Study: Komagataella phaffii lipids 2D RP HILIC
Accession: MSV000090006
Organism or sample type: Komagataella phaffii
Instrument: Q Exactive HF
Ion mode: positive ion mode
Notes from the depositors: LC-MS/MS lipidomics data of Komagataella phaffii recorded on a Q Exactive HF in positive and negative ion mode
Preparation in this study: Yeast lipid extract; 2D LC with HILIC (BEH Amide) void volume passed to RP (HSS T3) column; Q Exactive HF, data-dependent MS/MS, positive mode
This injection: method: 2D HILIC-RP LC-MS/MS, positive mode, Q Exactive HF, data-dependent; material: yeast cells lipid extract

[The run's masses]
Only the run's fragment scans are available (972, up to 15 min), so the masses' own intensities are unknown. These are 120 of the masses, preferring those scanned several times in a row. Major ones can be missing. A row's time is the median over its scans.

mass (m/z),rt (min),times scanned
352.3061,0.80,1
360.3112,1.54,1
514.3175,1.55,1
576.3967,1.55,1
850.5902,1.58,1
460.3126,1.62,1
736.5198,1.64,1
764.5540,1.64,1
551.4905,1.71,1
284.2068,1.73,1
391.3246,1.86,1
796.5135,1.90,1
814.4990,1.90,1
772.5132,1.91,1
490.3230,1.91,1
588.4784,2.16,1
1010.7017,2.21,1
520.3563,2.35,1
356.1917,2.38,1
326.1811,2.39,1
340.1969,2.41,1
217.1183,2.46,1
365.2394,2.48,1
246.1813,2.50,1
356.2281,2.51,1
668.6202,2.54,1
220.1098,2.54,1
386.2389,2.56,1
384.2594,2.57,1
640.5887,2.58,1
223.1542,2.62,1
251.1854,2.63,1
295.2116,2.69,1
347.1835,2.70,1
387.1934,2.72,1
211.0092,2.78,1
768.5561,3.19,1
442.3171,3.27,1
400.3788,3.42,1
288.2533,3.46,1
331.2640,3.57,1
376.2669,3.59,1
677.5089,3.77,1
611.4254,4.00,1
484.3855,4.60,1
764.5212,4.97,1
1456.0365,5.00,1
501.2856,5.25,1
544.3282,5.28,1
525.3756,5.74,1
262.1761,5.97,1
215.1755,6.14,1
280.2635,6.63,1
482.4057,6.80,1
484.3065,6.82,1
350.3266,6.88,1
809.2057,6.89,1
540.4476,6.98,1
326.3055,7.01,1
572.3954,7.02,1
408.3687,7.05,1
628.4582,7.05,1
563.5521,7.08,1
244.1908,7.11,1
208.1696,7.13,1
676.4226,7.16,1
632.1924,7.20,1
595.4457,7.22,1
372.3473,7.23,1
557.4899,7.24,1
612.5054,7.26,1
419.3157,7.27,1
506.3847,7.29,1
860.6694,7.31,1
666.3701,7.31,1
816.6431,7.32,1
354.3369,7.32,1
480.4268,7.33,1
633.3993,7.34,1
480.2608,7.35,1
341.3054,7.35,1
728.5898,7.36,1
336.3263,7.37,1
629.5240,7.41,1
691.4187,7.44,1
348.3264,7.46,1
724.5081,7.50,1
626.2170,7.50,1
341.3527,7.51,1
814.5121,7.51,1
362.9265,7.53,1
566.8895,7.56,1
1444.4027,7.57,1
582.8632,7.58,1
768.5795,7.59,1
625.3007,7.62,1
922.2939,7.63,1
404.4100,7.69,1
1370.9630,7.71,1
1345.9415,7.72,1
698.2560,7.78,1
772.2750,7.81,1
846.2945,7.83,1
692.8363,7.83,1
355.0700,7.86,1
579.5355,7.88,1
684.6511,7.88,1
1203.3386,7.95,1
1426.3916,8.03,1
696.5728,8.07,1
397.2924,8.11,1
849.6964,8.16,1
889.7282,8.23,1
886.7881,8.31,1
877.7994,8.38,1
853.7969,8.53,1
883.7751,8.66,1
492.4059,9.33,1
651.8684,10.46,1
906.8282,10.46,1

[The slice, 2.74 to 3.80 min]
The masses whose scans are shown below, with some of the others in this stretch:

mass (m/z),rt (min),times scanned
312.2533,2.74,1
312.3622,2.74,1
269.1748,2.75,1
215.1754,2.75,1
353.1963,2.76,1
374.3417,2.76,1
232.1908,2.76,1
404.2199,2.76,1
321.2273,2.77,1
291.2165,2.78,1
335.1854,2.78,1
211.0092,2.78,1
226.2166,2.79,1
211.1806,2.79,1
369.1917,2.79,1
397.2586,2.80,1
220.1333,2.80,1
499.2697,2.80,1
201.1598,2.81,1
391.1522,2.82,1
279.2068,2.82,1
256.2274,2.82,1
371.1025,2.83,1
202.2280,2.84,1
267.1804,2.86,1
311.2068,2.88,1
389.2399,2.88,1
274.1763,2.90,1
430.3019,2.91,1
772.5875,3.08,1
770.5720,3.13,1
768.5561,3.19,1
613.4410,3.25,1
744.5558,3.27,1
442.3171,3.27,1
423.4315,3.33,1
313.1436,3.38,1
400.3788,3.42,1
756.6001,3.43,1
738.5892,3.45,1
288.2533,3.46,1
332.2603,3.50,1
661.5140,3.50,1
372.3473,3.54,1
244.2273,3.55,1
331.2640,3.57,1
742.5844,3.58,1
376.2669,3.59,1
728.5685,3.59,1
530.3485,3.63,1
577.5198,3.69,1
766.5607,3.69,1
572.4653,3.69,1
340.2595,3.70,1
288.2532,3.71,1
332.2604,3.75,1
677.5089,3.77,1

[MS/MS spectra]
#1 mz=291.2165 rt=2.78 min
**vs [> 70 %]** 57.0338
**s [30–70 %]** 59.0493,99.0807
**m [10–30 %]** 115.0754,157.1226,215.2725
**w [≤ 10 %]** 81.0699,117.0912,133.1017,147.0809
Tentatively C=CCOCC(C)OCC(C)OCC(C)OCC(C)O or a related isomer (C15H30O5, [M+H]+). (p = 0.51).
Possible structures for C15H30O5 [M+H]+ (probability): C=CCOCC(C)OCC(C)OCC(C)OCC(C)O (40%); 2-[2-[2-(2-prop-2-enoxypropoxy)propoxy]propoxy]propan-1-ol, C=CCOC(C)COC(C)COC(C)COC(C)CO (18%); none of these (42%)

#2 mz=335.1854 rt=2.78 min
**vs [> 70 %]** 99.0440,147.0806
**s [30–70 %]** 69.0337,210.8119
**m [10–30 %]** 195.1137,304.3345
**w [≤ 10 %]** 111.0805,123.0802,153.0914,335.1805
By mass alone: 69.0337 C4H5O+. No formula scored well. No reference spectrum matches.

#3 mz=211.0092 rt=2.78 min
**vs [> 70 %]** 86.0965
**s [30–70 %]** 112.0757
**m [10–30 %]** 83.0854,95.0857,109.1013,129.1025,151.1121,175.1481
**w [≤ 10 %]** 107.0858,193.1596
No formula scored well. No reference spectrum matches.

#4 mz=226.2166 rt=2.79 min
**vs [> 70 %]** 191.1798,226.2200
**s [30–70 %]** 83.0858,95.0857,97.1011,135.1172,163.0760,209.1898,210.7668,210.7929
Mass differences fit NH3 to 209.1898, H2O + NH3 to 191.1798. By mass alone: 97.1011 C7H13+, 95.0857 C7H11+, 83.0858 C6H11+. Formula candidates: C14H28NO+, score 0.76. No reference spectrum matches.

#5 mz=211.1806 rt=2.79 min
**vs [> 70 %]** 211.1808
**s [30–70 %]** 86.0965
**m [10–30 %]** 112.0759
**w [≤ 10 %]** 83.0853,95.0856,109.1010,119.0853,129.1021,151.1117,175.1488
Tentatively N-cyclohexylpiperidine-1-carboxamide, O=C(NC1CCCCC1)N1CCCCC1 or a related isomer (C12H22N2O, [M+H]+). (p = 0.50).
Possible structures for C12H22N2O [M+H]+ (probability): N-cyclohexylpiperidine-1-carboxamide, O=C(NC1CCCCC1)N1CCCCC1 (27%); none of these (73%)

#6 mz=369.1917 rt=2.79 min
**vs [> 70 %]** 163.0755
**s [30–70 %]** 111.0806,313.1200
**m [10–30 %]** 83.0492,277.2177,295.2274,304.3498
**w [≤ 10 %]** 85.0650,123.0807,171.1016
By mass alone: 123.0807 C8H11O+, 111.0806 C7H11O+, 85.0650 C5H9O+, 83.0492 C5H7O+. No formula scored well. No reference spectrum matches.

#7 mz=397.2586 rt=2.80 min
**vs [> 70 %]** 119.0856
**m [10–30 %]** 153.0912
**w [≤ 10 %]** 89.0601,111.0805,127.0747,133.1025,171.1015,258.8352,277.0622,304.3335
By mass alone: 119.0856 C9H11+, 89.0601 C4H9O2+. Formula candidates: C22H37O6+, score 0.67. The first would be C22H36O6 as [M+H]+. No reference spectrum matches.

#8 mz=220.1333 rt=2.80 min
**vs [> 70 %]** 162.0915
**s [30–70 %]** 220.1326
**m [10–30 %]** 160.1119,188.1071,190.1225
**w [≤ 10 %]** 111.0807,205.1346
Composition C13H18NO2+; not identified further. (p = 0.93)

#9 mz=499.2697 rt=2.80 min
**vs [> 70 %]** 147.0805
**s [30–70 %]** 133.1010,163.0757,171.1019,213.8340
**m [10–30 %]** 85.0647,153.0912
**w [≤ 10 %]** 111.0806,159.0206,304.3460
C29H39O7+; most likely C29H38O7 as [M+H]+. No structure assigned. (p = 0.74)

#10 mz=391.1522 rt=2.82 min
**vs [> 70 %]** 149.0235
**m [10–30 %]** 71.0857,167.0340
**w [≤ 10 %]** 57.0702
C19H28KO6+; most likely C19H28O6 as [M+K]+. No structure assigned. This ion alone may not settle the call. (p = 0.77)

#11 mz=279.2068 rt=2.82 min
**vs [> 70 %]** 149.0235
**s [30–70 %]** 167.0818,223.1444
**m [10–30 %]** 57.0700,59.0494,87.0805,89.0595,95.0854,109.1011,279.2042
Mass differences fit C4H8 to 223.1444. By mass alone: 167.0818 C8H11N2O2+, 95.0854 C7H11+, 89.0595 C4H9O2+, 59.0494 C3H7O+, 57.0700 C4H9+. No formula scored well. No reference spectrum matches.

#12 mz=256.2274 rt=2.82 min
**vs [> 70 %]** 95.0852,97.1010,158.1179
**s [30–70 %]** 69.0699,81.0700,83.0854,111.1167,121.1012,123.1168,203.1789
Composition C15H30NO2+; not identified further. (p = 0.99)

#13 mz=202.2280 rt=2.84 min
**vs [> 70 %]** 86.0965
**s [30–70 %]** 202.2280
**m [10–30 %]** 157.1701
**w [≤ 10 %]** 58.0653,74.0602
Composition C11H28N3+; not identified further. (p = 1.00).
Possible structures for C11H27N3 [M+H]+ (probability): 2,6,10-Trimethyl-2,6,10-triazaundecane, CN(C)CCCN(C)CCCN(C)C (37%); none of these (63%)

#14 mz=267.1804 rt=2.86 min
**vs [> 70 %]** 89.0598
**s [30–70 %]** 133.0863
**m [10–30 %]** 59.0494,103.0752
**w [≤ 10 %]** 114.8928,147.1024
C12H27O6+; most likely C12H26O6 as [M+H]+. No structure assigned. (p = 0.98).
Possible structures for C12H26O6 [M+H]+ (probability): CC(O)COCCOCCOCCOCC(C)O (8%); CC(CO)OCCOCCOCCOC(C)CO (5%); OCCCOCCOCCOCCOCCCO (5%); CC(CO)OCC(C)OCCOCCOCCO (in silico) (4%); CC(O)COC(C)COCCOCCOCCO (in silico) (3%); none of these (75%)

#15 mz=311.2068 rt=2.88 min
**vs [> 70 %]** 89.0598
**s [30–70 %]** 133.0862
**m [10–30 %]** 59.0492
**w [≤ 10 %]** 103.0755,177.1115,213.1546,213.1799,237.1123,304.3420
C14H31O7+; most likely C14H30O7 as [M+H]+. No structure assigned. (p = 0.97).
Possible structures for C14H30O7 [M+H]+ (probability): CC(O)COC(C)COCCOCCOCCOCCO (in silico) (8%); CC(CO)OCC(C)OCCOCCOCCOCCO (in silico) (7%); CC(O)COCCOCCOCCOCCOCC(C)O (in silico) (3%); none of these (82%)

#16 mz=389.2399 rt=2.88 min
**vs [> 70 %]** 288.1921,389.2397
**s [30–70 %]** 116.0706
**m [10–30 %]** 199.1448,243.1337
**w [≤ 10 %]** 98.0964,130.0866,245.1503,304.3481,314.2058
By mass alone: 116.0706 C5H10NO2+, 98.0964 C6H12N+. Formula candidates: C17H33N4O6+, score 0.34. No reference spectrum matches.

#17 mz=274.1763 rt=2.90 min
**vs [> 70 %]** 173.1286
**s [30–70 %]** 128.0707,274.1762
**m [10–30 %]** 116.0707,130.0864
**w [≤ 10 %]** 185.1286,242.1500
Tentative composition C12H24N3O4+. (p = 0.80)

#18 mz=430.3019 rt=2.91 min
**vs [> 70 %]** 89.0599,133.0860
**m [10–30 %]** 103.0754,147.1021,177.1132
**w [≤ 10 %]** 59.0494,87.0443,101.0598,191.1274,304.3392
C19H44NO9+; most likely C19H40O9 as [M+NH4]+. No structure assigned. (p = 0.96)

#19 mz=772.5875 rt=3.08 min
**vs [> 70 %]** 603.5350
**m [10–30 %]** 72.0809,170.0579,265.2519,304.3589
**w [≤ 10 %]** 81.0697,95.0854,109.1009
C43H83NO8P+; most likely C43H82NO8P as [M+H]+. No structure assigned. (p = 0.94). Likely class: Glycerophospholipids.
Possible structures for C43H82NO8P [M+H]+ (probability): CCCCCCCCC=CCCCCCCCC(=O)OCC(COP(=O)(O)OCCN(C)C)OC(=O)CCCCCCCC=CCCCCCCCC (12%); none of these (88%)

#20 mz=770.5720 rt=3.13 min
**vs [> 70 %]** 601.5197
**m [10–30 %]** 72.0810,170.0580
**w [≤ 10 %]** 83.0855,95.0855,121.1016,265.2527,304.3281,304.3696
C43H81NO8P+; most likely C43H80NO8P as [M+H]+. No structure assigned. (p = 0.97)

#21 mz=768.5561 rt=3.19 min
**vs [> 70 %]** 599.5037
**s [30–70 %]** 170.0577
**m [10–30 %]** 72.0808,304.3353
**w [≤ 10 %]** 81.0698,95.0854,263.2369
By mass alone: 95.0854 C7H11+, 81.0698 C6H9+, 72.0808 C4H10N+. No formula scored well. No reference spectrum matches.

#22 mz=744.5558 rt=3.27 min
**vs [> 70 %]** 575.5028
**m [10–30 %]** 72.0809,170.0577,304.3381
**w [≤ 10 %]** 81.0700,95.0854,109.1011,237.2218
C41H79NO8P+; most likely C41H78NO8P as [M+H]+. No structure assigned. (p = 0.95).
Possible structures for C41H78NO8P [M+H]+ (probability): CCCCCCC=CCCCCCCCCCC(=O)OC(COC(=O)CCCCCCCC=CCCCCCC)COP(=O)(O)OCCN(C)C (15%); CCCCCCC=CCCCCCCCC(=O)OC(COC(=O)CCCCCCCC=CCCCCCCCC)COP(=O)(O)OCCN(C)C (11%); none of these (74%)

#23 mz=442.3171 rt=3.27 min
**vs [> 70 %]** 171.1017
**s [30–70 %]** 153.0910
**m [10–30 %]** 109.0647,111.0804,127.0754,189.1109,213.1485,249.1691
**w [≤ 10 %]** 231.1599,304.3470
Tentative composition C24H44NO6+. (p = 0.83)

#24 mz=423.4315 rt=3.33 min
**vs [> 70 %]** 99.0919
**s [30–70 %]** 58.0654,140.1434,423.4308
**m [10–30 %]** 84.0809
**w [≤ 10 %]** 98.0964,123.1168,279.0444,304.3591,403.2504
C27H55N2O+; most likely C27H54N2O as [M+H]+. No structure assigned. (p = 0.91).
Possible structures for C27H54N2O [M+H]+ (probability): N-(2,2,6,6-tetramethylpiperidin-4-yl)octadecanamide, CCCCCCCCCCCCCCCCCC(=O)NC1CC(C)(C)NC(C)(C)C1 (39%); none of these (61%)

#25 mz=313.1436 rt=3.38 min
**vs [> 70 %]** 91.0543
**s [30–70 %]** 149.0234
[M+H]+ of C19H20O4; probably Benzyl butyl phthalate, CCCCOC(=O)c1ccccc1C(=O)OCc1ccccc1 or a near isomer. (p = 0.90)

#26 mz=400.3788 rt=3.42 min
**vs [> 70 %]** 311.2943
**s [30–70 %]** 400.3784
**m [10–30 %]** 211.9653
Composition C24H50NO3+; not identified further. (p = 0.96)

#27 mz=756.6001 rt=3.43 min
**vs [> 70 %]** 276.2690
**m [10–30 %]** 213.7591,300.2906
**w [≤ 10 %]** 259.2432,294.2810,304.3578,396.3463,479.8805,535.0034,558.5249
C43H82NO9+; most likely C43H81NO9 as [M+H]+. No structure assigned. (p = 0.91)

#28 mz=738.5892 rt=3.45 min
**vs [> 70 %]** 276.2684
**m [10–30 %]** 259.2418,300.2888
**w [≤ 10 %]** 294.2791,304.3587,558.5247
C43H80NO8+; most likely C43H79NO8 as [M+H]+. No structure assigned. (p = 0.97)

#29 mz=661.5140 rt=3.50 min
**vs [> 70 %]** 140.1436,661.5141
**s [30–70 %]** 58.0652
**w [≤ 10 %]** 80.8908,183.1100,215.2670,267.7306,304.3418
By mass alone: 140.1436 C9H18N+, 58.0652 C3H8N+. No formula scored well. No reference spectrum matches.

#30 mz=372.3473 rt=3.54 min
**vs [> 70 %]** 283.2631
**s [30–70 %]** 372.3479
Composition C22H46NO3+; not identified further. (p = 0.97)

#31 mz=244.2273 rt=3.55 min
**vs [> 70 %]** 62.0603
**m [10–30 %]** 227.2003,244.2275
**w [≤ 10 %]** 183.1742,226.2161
Lipid: NAE 12:0 (C14H29NO2, [M+H]+). Branching and the place of the chain on the backbone are not determined.

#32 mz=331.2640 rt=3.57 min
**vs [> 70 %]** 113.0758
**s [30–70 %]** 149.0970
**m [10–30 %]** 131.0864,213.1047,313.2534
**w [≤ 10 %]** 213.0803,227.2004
Mass differences fit H2O to 313.2534. By mass alone: 149.0970 C10H13O+, 131.0864 C10H11+. No formula scored well. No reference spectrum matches.

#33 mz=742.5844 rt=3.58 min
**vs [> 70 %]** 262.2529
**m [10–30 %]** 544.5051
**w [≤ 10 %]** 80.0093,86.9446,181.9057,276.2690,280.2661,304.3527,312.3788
C42H80NO9+; most likely C42H79NO9 as [M+H]+. No structure assigned. (p = 0.96) Likely class: Sphingolipids.

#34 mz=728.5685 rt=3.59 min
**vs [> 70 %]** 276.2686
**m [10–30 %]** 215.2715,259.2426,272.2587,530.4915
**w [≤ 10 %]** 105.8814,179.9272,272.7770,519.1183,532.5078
Lipid HexCer 35:2;O3 (C41H77NO9, [M+H]+); chains and positions are not fixed. (p = 0.96)

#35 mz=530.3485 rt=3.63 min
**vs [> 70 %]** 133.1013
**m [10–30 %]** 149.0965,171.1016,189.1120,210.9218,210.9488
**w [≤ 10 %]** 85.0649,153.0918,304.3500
C31H48NO6+; most likely C31H44O6 as [M+NH4]+. No structure assigned. (p = 0.84)

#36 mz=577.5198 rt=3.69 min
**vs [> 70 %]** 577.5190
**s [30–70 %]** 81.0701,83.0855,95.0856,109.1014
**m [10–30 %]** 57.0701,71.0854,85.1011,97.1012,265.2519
Composition C37H69O4+; not identified further. (p = 1.00)

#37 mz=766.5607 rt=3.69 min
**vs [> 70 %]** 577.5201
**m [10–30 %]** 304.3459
Fragments are those of a phosphatidylglycerol (or its isomer BMP). Mass fits PG 34:1, C40H77O10P, as [M+NH4]+.

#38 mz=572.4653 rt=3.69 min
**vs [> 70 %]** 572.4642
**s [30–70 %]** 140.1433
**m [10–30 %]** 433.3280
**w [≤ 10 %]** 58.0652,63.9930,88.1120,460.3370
By mass alone: 140.1433 C9H18N+, 88.1120 C5H14N+, 58.0652 C3H8N+. No formula scored well. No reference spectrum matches.

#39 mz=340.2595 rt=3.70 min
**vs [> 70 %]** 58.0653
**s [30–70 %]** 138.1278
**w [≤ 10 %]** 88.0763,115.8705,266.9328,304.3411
Tentative composition C18H34N3O3+. (p = 0.53)

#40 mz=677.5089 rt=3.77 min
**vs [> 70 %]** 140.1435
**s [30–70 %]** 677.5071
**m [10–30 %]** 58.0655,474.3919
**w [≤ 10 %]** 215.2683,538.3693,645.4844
By mass alone: 140.1435 C9H18N+, 58.0655 C3H8N+. Formula candidates: C37H70N2NaO7+, score 0.12. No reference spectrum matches.

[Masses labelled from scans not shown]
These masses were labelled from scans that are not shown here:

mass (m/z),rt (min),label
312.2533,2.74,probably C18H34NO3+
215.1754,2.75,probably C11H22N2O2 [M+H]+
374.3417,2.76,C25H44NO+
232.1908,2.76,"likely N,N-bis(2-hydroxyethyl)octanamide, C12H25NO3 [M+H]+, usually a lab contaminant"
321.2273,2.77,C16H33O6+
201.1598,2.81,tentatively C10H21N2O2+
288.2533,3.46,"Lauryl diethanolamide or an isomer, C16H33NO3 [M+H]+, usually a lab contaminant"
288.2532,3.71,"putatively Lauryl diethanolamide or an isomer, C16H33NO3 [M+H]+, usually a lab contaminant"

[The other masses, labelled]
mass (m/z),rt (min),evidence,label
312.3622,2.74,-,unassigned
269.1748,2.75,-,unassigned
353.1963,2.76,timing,probably [M+H]+ of the molecule that gives 391.1522 (C19H28O6)
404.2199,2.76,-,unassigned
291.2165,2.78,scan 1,"tentatively C=CCOCC(C)OCC(C)OCC(C)OCC(C)O or an isomer, C15H30O5 [M+H]+, usually a lab contaminant"
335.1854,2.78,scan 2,unassigned
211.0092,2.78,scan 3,unassigned
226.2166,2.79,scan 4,unassigned
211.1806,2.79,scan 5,"tentatively N-cyclohexylpiperidine-1-carboxamide or an isomer, C12H22N2O [M+H]+, usually a lab contaminant"
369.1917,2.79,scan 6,unassigned
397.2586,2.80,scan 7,unassigned
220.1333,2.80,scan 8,C13H18NO2+
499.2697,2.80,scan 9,probably C29H38O7 [M+H]+
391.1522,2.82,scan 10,probably C19H28O6 [M+K]+
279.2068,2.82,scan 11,unassigned
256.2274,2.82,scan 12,C15H30NO2+
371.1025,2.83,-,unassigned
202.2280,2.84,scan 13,C11H28N3+
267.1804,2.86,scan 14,probably C12H26O6 [M+H]+
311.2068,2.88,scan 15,probably C14H30O7 [M+H]+
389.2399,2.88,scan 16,unassigned
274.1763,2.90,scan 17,tentatively C12H24N3O4+
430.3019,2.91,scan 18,probably C19H40O9 [M+NH4]+
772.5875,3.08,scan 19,probably C43H82NO8P [M+H]+
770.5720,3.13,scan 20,probably C43H80NO8P [M+H]+
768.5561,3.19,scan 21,unassigned
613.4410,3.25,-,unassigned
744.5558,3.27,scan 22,probably C41H78NO8P [M+H]+
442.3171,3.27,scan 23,tentatively C24H44NO6+
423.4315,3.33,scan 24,probably C27H54N2O [M+H]+
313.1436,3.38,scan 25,"likely Benzyl butyl phthalate or an isomer, C19H20O4 [M+H]+, usually a lab contaminant"
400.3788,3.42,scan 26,C24H50NO3+
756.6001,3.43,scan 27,probably C43H81NO9 [M+H]+
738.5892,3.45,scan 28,probably C43H79NO8 [M+H]+
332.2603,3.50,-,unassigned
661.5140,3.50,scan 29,unassigned
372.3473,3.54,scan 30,C22H46NO3+
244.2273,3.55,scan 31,"NAE 12:0, C14H29NO2 [M+H]+"
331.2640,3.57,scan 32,unassigned
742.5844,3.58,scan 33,probably C42H79NO9 [M+H]+
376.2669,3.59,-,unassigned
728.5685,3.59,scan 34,"HexCer 35:2;O3, C41H77NO9 [M+H]+"
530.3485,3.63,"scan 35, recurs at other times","probably C31H44O6 [M+NH4]+ (perhaps background, or a peak's tail)"
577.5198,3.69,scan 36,C37H69O4+
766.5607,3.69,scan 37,"PG 34:1 or its isomer BMP, C40H77O10P [M+NH4]+"
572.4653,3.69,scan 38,unassigned
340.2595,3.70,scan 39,tentatively C18H34N3O3+
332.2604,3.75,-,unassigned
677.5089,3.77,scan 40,unassigned

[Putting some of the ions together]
- At 2.82 min, 2 masses probably come from one molecule, C19H28O6: 391.1522 [M+K]+ and 353.1963 [M+H]+.